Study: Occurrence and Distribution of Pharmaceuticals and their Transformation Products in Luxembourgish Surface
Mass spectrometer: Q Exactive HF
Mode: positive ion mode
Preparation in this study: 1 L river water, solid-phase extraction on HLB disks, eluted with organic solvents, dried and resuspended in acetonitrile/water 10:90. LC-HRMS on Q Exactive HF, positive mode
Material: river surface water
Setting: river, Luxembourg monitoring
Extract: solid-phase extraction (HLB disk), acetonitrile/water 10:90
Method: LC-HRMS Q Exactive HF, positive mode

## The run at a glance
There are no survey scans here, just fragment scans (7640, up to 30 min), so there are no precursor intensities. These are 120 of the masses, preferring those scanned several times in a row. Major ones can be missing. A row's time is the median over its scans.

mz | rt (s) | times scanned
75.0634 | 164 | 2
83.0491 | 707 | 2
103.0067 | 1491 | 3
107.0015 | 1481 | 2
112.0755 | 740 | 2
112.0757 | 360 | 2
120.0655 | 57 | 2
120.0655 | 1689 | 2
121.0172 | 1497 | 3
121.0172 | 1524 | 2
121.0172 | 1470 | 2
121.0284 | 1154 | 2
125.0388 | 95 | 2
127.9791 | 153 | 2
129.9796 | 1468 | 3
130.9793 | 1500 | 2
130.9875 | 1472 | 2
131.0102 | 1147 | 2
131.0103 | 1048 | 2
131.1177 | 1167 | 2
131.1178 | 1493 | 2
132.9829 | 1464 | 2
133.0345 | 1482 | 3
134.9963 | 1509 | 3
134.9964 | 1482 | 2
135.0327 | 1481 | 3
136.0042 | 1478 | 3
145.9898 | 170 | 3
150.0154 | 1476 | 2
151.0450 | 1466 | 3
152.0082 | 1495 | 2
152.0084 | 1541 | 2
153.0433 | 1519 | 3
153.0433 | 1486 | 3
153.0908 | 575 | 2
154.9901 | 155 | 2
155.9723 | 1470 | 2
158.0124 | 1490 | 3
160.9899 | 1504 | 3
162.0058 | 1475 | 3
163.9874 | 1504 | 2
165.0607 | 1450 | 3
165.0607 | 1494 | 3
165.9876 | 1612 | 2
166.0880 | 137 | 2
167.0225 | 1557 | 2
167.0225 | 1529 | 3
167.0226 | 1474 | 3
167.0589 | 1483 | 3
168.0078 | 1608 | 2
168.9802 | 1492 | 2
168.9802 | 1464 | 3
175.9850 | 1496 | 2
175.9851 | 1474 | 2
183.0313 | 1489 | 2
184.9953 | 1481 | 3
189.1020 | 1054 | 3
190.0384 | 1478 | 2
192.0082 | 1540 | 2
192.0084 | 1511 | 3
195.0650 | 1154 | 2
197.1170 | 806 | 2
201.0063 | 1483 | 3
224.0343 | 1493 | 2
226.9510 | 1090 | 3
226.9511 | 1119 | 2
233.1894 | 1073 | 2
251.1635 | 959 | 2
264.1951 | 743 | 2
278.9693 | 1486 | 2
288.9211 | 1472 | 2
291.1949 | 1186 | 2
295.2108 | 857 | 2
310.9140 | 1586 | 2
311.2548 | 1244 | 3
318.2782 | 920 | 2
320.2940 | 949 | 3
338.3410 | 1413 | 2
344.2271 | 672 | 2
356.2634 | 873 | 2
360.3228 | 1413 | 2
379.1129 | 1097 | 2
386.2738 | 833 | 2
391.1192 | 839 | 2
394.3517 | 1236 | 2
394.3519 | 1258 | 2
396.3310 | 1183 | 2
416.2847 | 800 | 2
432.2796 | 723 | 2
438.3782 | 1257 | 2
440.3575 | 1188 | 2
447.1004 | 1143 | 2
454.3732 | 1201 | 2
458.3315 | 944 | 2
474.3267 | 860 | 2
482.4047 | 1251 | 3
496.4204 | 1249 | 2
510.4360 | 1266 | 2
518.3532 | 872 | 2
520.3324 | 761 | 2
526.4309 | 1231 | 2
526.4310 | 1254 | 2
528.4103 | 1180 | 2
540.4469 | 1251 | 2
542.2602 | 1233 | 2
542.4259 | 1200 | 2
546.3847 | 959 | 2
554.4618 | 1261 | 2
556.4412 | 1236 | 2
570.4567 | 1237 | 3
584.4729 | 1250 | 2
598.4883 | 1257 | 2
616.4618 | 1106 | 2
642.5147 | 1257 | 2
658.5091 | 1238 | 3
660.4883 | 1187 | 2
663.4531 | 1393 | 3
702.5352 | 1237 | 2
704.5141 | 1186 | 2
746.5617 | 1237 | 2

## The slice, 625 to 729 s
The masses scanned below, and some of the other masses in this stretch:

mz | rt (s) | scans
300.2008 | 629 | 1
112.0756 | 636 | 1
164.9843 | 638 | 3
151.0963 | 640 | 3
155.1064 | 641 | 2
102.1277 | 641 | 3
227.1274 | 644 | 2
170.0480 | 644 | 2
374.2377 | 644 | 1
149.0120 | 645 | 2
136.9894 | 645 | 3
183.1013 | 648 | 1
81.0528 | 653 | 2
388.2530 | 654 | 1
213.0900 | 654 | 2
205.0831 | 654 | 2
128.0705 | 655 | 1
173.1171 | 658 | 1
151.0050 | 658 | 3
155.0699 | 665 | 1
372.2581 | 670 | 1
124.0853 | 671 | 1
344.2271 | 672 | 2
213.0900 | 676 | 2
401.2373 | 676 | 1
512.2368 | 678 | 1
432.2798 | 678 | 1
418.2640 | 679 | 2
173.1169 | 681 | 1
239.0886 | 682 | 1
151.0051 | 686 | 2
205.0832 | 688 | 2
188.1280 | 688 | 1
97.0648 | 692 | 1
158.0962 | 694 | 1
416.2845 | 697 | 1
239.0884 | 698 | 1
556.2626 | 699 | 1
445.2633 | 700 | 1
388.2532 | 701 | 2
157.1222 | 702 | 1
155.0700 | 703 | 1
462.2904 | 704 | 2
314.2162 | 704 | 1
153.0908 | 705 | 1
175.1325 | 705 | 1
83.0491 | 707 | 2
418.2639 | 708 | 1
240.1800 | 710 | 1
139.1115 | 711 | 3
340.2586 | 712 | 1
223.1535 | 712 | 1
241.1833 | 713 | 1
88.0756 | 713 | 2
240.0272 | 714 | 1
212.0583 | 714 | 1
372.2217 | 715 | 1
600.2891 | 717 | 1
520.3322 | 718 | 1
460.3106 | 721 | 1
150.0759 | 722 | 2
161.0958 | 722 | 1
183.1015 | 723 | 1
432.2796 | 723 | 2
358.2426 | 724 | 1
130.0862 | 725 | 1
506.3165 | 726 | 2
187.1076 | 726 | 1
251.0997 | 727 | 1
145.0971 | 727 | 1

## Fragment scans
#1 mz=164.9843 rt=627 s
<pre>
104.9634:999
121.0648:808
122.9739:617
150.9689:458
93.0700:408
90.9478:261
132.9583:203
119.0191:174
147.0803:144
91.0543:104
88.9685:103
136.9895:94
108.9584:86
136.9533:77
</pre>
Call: Likely iron adduct ion: FeC3H9O4+.

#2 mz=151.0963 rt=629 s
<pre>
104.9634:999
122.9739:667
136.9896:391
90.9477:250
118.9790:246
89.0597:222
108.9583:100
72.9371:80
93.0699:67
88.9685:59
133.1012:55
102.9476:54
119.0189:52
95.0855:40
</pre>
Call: Likely formula C6H14O4 ([M+H]+, ion C6H15O4+). Much of the strong signal is not assigned to this ion.

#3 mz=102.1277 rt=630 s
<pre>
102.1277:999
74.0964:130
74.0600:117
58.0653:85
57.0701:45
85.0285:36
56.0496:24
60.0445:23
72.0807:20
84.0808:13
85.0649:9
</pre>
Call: [M+H]+ of C6H15N; best candidate, uncertain: Triethylamine, CCN(CC)CC. Class: Organonitrogen compounds.
Structure candidates for C6H15N [M+H]+, most likely first:
- Triethylamine, CCN(CC)CC, p=0.56
- something else, p=0.44
Assigned peaks:
- 57.0701 = C4H9+ (loss of C2H7N)
- 58.0653 = C3H8N+ (loss of C3H8)
- 72.0807 = C4H10N+ (loss of C2H6)
- 74.0964 = C4H12N+ (loss of C2H4)
- 102.1277 = C6H16N+ (precursor)

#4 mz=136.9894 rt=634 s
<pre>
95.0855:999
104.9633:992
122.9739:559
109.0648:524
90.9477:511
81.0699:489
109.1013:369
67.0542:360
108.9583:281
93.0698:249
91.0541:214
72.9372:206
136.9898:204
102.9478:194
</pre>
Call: Likely iron adduct ion: FeC2H9O3+.

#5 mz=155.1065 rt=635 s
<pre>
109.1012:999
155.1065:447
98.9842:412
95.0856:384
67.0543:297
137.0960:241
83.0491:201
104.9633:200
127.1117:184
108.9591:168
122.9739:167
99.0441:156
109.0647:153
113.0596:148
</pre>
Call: Likely formula C9H14O2 ([M+H]+, ion C9H15O2+).
Assigned peaks:
- 67.0543 = C5H7+ (loss of C4H8O2)
- 83.0491 = C5H7O+ (loss of C4H8O)
- 95.0856 = C7H11+ (loss of C2H4O2)
- 99.0441 = C5H7O2+ (loss of C4H8)
- 109.0647 = C7H9O+ (loss of C2H6O)
- 109.1012 = C8H13+ (loss of CH2O2)
- 113.0596 = C6H9O2+ (loss of C3H6)
- 127.1117 = C8H15O+ (loss of CO)
- 137.0960 = C9H13O+ (loss of H2O)
- 155.1065 = C9H15O2+ (precursor)

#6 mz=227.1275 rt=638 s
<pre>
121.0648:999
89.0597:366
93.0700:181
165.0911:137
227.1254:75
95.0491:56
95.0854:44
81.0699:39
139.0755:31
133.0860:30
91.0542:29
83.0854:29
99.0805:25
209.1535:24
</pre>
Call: Likely formula C12H18O4 ([M+H]+, ion C12H19O4+).
Structure candidates for C12H18O4 [M+H]+, most likely first:
- 2-[2-(2-phenoxyethoxy)ethoxy]ethanol, OCCOCCOCCOc1ccccc1, p=0.43
- something else, p=0.57
Assigned peaks:
- 89.0597 = C4H9O2+
- 93.0700 = C7H9+
- 95.0491 = C6H7O+
- 95.0854 = C7H11+
- 121.0648 = C8H9O+
- 165.0911 = C10H13O2+ (loss of C2H6O2)
- 227.1254 = C12H19O4+ (precursor)

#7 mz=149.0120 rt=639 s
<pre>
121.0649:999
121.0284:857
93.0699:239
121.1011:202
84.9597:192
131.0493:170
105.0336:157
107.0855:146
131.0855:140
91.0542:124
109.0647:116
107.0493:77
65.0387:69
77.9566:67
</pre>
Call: Unassigned.

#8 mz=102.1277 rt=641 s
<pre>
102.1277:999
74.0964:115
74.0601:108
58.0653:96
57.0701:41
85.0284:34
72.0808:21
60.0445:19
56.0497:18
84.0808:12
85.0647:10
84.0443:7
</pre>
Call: [M+H]+ of C6H15N; best candidate, uncertain: Triethylamine, CCN(CC)CC.
Structure candidates for C6H15N [M+H]+, most likely first:
- Triethylamine, CCN(CC)CC, p=0.56
- something else, p=0.44
Assigned peaks:
- 57.0701 = C4H9+ (loss of C2H7N)
- 58.0653 = C3H8N+ (loss of C3H8)
- 72.0808 = C4H10N+ (loss of C2H6)
- 74.0964 = C4H12N+ (loss of C2H4)
- 102.1277 = C6H16N+ (precursor)

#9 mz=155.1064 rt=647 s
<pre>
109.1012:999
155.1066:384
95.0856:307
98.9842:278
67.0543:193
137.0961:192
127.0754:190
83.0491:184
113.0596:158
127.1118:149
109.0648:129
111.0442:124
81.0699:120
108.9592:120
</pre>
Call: Likely formula C9H14O2 ([M+H]+, ion C9H15O2+).
Assigned peaks:
- 67.0543 = C5H7+ (loss of C4H8O2)
- 81.0699 = C6H9+ (loss of C3H6O2)
- 83.0491 = C5H7O+ (loss of C4H8O)
- 95.0856 = C7H11+ (loss of C2H4O2)
- 109.0648 = C7H9O+ (loss of C2H6O)
- 109.1012 = C8H13+ (loss of CH2O2)
- 111.0442 = C6H7O2+ (loss of C3H8)
- 113.0596 = C6H9O2+ (loss of C3H6)
- 127.0754 = C7H11O2+ (loss of C2H4)
- 127.1118 = C8H15O+ (loss of CO)
- 137.0961 = C9H13O+ (loss of H2O)
- 155.1066 = C9H15O2+ (precursor)

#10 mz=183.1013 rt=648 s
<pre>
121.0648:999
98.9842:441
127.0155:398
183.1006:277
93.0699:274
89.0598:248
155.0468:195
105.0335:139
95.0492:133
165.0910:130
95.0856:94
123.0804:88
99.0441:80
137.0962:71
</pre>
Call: Likely formula C10H14O3 ([M+H]+, ion C10H15O3+).
Structure candidates for C10H14O3 [M+H]+, most likely first:
- 2-(2-phenoxyethoxy)ethanol, OCCOCCOc1ccccc1, p=0.22
- something else, p=0.78
Assigned peaks:
- 89.0598 = C4H9O2+ (loss of C6H6O)
- 93.0699 = C7H9+ (loss of C3H6O3)
- 95.0492 = C6H7O+ (loss of C4H8O2)
- 95.0856 = C7H11+ (loss of C3H4O3)
- 99.0441 = C5H7O2+ (loss of C5H8O)
- 105.0335 = C7H5O+
- 121.0648 = C8H9O+ (loss of C2H6O2)
- 123.0804 = C8H11O+ (loss of C2H4O2)
- 137.0962 = C9H13O+ (loss of CH2O2)
- 165.0910 = C10H13O2+ (loss of H2O)
- 183.1006 = C10H15O3+ (precursor)

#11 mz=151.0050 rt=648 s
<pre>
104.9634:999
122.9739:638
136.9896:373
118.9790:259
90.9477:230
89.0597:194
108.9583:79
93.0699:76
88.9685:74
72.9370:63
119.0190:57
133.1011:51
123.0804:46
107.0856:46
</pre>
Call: Likely inorganic or metal-containing ion.

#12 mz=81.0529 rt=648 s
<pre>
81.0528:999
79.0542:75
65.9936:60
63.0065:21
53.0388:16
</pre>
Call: Ion formula probably C5H6N+. What was isolated is the M+1 isotope of that ion.

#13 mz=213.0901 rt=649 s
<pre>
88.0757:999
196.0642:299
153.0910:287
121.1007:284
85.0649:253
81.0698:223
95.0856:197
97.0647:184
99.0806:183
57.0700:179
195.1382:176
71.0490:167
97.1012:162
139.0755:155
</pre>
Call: Precursor loses NH3 to 196.0642. By mass alone: 95.0856 C7H11+, 88.0757 C4H10NO+, 81.0698 C6H9+, 57.0700 C4H9+. Ranked ion formulas (unconfirmed): C6H17N2O4S+ 0.13.

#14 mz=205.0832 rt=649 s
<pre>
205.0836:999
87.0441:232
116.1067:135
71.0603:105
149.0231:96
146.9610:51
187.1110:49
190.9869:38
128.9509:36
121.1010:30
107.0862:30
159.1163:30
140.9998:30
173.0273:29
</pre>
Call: Composition C10H14NaO3+; not identified further. This ion alone may not settle the call.

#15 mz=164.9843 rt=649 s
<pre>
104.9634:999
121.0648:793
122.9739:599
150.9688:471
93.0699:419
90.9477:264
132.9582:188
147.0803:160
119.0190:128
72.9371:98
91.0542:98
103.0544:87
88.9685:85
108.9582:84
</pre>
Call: Likely iron adduct ion: FeC3H9O4+.

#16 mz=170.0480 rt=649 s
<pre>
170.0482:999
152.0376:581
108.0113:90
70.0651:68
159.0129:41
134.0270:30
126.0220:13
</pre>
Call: [M+H]+ of C4H11NO4S; best candidate, uncertain: 2-(2-hydroxyethylamino)ethanesulfonic acid, O=S(=O)(O)CCNCCO. Class: Organic sulfonic acids and derivatives.
Structure candidates for C4H11NO4S [M+H]+, most likely first:
- 2-(2-hydroxyethylamino)ethanesulfonic acid, O=S(=O)(O)CCNCCO, p=0.58
- something else, p=0.42
Assigned peaks:
- 70.0651 = C4H8N+
- 108.0113 = C2H6NO2S+ (loss of C2H6O2)
- 134.0270 = C4H8NO2S+ (loss of 2 H2O)
- 152.0376 = C4H10NO3S+ (loss of H2O)
- 170.0482 = C4H12NO4S+ (precursor)

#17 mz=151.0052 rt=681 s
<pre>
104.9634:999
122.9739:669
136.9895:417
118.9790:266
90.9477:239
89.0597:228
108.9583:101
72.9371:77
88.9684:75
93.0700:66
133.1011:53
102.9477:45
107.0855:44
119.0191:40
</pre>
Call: Likely inorganic or metal-containing ion.

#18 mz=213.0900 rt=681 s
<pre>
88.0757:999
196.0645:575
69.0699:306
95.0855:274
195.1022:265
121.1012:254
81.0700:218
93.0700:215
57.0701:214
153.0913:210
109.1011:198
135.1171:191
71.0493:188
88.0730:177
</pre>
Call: Precursor loses NH3 to 196.0645. By mass alone: 135.1171 C10H15+, 121.1012 C9H13+, 109.1011 C8H13+, 95.0855 C7H11+, 93.0700 C7H9+, 88.0757 C4H10NO+, 81.0700 C6H9+, 69.0699 C5H9+, 57.0701 C4H9+.

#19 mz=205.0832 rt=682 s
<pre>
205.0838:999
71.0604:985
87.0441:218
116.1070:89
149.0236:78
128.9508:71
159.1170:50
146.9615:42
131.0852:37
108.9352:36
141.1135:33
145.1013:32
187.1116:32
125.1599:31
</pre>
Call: Composition C10H14NaO3+; not identified further. This ion alone may not settle the call.

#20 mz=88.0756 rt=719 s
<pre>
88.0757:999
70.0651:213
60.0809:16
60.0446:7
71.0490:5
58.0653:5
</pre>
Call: Composition C4H10NO+; not identified further.
Assigned peaks:
- 60.0809 = C3H10N+ (loss of CO)
- 70.0651 = C4H8N+ (loss of H2O)
- 88.0757 = C4H10NO+ (precursor)

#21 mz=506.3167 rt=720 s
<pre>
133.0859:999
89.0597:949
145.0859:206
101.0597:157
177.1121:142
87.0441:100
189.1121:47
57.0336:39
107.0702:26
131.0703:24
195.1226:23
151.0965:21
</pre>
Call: Level 3: related to the [M+NH4]+ ion of undecaethylene glycol, OCCOCCOCCOCCOCCOCCOCCOCCOCCOCCOCCO, with -CH2 (-14.0157 Da). So [M+NH4]+ of C21H44O12. Probably one CH2 fewer (demethylated form or lower homolog); the site is not known. The link is tentative.
Assigned peaks:
- 87.0441 = C4H7O2+
- 89.0597 = C4H9O2+
- 131.0703 = C6H11O3+
- 133.0859 = C6H13O3+
- 177.1121 = C8H17O4+

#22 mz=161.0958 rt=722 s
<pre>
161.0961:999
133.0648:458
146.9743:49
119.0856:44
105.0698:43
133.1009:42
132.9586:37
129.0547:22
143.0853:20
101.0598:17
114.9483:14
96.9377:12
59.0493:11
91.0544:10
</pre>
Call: Composition C11H13O+; not identified further.
Assigned peaks:
- 105.0698 = C8H9+ (loss of C3H4O)
- 119.0856 = C9H11+ (loss of C2H2O)
- 133.0648 = C9H9O+ (loss of C2H4)
- 133.1009 = C10H13+ (loss of CO)
- 143.0853 = C11H11+ (loss of H2O)
- 161.0961 = C11H13O+ (precursor)

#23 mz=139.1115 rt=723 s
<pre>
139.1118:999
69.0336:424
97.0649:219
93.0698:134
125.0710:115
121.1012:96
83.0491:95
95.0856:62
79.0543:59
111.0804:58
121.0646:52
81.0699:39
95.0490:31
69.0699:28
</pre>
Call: Formula C9H14O, ion [M+H]+. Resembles Isophorone (CC1=CC(=O)CC(C)(C)C1) but not peak for peak; possibly an isomer. Class: Organic oxygen compounds / Organooxygen compounds.
Assigned peaks:
- 69.0336 = C4H5O+ (loss of C5H10)
- 79.0543 = C6H7+ (loss of C3H8O)
- 81.0699 = C6H9+ (loss of C3H6O)
- 83.0491 = C5H7O+ (loss of C4H8)
- 93.0698 = C7H9+ (loss of C2H6O)
- 95.0856 = C7H11+ (loss of C2H4O)
- 97.0649 = C6H9O+ (loss of C3H6)
- 111.0804 = C7H11O+ (loss of C2H4)
- 121.1012 = C9H13+ (loss of H2O)
- 139.1118 = C9H15O+ (precursor)

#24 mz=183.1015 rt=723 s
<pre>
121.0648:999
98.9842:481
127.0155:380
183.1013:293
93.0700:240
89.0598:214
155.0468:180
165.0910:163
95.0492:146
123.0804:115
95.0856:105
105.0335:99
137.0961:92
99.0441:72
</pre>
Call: Likely formula C10H14O3 ([M+H]+, ion C10H15O3+).
Assigned peaks:
- 89.0598 = C4H9O2+ (loss of C6H6O)
- 93.0700 = C7H9+ (loss of C3H6O3)
- 95.0492 = C6H7O+ (loss of C4H8O2)
- 95.0856 = C7H11+ (loss of C3H4O3)
- 99.0441 = C5H7O2+ (loss of C5H8O)
- 105.0335 = C7H5O+
- 121.0648 = C8H9O+ (loss of C2H6O2)
- 123.0804 = C8H11O+ (loss of C2H4O2)
- 137.0961 = C9H13O+ (loss of CH2O2)
- 165.0910 = C10H13O2+ (loss of H2O)
- 183.1013 = C10H15O3+ (precursor)

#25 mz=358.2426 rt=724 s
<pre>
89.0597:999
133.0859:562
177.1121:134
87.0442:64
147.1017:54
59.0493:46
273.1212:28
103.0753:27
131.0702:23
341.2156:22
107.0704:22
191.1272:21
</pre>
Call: Likely formula C15H32O8 ([M+NH4]+, ion C15H36NO8+). Class: Organooxygen compounds.
Assigned peaks:
- 59.0493 = C3H7O+
- 87.0442 = C4H7O2+
- 89.0597 = C4H9O2+
- 133.0859 = C6H13O3+
- 147.1017 = C7H15O3+
- 177.1121 = C8H17O4+

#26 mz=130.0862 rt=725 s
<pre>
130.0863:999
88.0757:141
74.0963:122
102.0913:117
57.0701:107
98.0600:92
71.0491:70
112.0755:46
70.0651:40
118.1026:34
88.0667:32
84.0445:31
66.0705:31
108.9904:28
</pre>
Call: Composition C6H12NO2+; not identified further.
Assigned peaks:
- 57.0701 = C4H9+ (loss of C2H3NO2)
- 70.0651 = C4H8N+ (loss of C2H4O2)
- 71.0491 = C4H7O+ (loss of C2H5NO)
- 74.0963 = C4H12N+ (loss of C2O2)
- 84.0445 = C4H6NO+ (loss of C2H6O)
- 88.0757 = C4H10NO+ (loss of C2H2O)
- 98.0600 = C5H8NO+ (loss of CH4O)
- 102.0913 = C5H12NO+ (loss of CO)
- 112.0755 = C6H10NO+ (loss of H2O)
- 130.0863 = C6H12NO2+ (precursor)

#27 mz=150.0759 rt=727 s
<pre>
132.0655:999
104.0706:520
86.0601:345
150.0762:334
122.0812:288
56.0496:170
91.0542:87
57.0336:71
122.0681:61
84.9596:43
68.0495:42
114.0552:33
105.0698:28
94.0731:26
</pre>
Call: Likely formula C5H11NO4 ([M+H]+, ion C5H12NO4+). Class: Carboxylic acids and derivatives.
Structure candidates for C5H11NO4 [M+H]+, most likely first:
- N-[1,3-dihydroxy-2-(hydroxymethyl)propan-2-yl]formamide, O=CNC(CO)(CO)CO, p=0.48
- N-(2,3,4-trihydroxybutyl)formamide, O=CNCC(O)C(O)CO, p=0.10
- something else, p=0.42
Assigned peaks:
- 56.0496 = C3H6N+ (loss of C2H6O4)
- 57.0336 = C3H5O+ (loss of C2H7NO3)
- 68.0495 = C4H6N+
- 86.0601 = C4H8NO+ (loss of CH2O2 + H2O)
- 104.0706 = C4H10NO2+ (loss of CH2O2)
- 122.0812 = C4H12NO3+ (loss of CO)
- 132.0655 = C5H10NO3+ (loss of H2O)
- 150.0762 = C5H12NO4+ (precursor)

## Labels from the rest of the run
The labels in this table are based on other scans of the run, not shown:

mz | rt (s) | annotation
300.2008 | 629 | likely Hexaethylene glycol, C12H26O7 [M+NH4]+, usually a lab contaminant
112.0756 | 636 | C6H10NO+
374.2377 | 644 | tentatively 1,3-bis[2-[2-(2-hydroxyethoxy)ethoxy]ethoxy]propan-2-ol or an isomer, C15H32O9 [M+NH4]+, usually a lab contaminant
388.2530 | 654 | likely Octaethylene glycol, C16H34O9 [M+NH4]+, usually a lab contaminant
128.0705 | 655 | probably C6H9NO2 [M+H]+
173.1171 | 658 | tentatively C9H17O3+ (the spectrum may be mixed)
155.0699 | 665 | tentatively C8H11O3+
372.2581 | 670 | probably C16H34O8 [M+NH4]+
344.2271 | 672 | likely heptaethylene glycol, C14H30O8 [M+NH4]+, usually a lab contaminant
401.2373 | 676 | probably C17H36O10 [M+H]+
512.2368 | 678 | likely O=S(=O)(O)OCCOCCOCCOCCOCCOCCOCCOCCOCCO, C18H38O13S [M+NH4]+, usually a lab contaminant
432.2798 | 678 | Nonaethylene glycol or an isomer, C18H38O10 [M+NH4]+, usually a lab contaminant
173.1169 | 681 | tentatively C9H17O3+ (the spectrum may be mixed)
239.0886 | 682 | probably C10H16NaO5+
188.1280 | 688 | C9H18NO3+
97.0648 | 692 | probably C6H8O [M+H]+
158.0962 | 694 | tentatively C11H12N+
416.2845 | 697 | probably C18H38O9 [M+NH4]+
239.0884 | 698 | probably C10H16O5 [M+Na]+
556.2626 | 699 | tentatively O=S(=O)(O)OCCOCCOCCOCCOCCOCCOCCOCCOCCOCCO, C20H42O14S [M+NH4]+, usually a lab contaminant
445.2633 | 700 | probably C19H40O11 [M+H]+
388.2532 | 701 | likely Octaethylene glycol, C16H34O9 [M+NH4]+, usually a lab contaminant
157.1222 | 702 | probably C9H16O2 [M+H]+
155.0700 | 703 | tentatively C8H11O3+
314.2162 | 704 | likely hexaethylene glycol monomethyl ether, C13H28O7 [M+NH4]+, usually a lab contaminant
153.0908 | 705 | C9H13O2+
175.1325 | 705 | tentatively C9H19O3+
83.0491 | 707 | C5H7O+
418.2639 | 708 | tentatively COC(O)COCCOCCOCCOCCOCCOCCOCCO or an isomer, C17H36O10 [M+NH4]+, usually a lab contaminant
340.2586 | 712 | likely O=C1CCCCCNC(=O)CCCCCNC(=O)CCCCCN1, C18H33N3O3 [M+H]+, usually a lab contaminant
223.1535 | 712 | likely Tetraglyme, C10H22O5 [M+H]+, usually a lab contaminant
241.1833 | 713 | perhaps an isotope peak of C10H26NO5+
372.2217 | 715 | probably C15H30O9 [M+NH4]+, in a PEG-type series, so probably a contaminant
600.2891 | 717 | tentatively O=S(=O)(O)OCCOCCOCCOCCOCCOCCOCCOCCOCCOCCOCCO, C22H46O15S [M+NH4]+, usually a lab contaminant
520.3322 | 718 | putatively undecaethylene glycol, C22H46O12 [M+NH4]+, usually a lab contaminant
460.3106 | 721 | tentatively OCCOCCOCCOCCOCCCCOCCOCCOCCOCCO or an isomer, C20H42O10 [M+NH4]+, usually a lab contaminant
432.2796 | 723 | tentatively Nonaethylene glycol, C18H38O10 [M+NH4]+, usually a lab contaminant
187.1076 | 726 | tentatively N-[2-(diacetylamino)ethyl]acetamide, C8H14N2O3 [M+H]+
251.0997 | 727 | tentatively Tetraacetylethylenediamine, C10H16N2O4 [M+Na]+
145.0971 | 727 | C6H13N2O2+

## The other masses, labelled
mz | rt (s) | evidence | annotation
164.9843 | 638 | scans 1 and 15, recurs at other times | probably an iron adduct ion (perhaps background, or a peak's tail)
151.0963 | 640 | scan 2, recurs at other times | probably C6H14O4 [M+H]+ (the spectrum may be mixed) (perhaps background, or a peak's tail)
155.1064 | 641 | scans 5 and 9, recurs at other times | probably C9H14O2 [M+H]+ (perhaps background, or a peak's tail)
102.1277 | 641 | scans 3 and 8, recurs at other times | tentatively Triethylamine, C6H15N [M+H]+, usually a lab contaminant (perhaps background, or a peak's tail)
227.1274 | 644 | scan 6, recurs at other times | probably C12H18O4 [M+H]+ (perhaps background, or a peak's tail)
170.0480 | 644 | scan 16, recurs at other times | tentatively 2-(2-hydroxyethylamino)ethanesulfonic acid, C4H11NO4S [M+H]+ (perhaps background, or a peak's tail)
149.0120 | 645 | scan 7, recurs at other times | unassigned (perhaps background, or a peak's tail)
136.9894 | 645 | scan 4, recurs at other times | probably an iron adduct ion (perhaps background, or a peak's tail)
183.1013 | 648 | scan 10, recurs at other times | probably C10H14O3 [M+H]+ (perhaps background, or a peak's tail)
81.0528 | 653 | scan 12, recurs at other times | perhaps an isotope peak of C5H6N+ (perhaps background, or a peak's tail)
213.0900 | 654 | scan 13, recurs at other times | unassigned (perhaps background, or a peak's tail)
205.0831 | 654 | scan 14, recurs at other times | probably C10H14NaO3+ (perhaps background, or a peak's tail)
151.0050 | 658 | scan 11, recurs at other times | probably an inorganic or metal-containing ion (perhaps background, or a peak's tail)
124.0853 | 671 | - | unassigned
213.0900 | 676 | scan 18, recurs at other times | unassigned (perhaps background, or a peak's tail)
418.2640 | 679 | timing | probably [M+NH4]+ of the molecule that gives 401.2373 (C17H36O10)
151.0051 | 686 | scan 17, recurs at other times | probably an inorganic or metal-containing ion (perhaps background, or a peak's tail)
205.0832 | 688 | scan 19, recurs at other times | probably C10H14NaO3+ (perhaps background, or a peak's tail)
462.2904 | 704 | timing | probably [M+NH4]+ of the molecule that gives 445.2633 (C19H40O11)
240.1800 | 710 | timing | probably [M+NH4]+ of the molecule that gives 223.1535 (likely Tetraglyme), usually a lab contaminant
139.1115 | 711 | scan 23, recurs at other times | tentatively Isophorone or an isomer, C9H14O [M+H]+ (perhaps background, or a peak's tail)
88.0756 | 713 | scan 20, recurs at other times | C4H10NO+ (perhaps background, or a peak's tail)
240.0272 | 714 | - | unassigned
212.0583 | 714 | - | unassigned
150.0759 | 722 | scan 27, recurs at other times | probably C5H11NO4 [M+H]+ (perhaps background, or a peak's tail)
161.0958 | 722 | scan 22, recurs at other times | C11H13O+ (perhaps background, or a peak's tail)
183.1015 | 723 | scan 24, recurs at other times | probably C10H14O3 [M+H]+ (perhaps background, or a peak's tail)
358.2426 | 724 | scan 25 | probably C15H32O8 [M+NH4]+
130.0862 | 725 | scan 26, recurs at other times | C6H12NO2+ (perhaps background, or a peak's tail)
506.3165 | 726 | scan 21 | probably C21H44O12 [M+NH4]+, in a PEG-type series, so probably a contaminant

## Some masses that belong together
- At 676 s, 2 masses probably come from one molecule, C17H36O10: 401.2373 [M+H]+ and 418.2640 [M+NH4]+.
- At 700 s, 2 masses probably come from one molecule, C19H40O11: 445.2633 [M+H]+ and 462.2904 [M+NH4]+.
- At 712 s, 2 masses probably come from one molecule, likely Tetraglyme (C10H22O5), usually a lab contaminant: 223.1535 [M+H]+ and 240.1800 [M+NH4]+.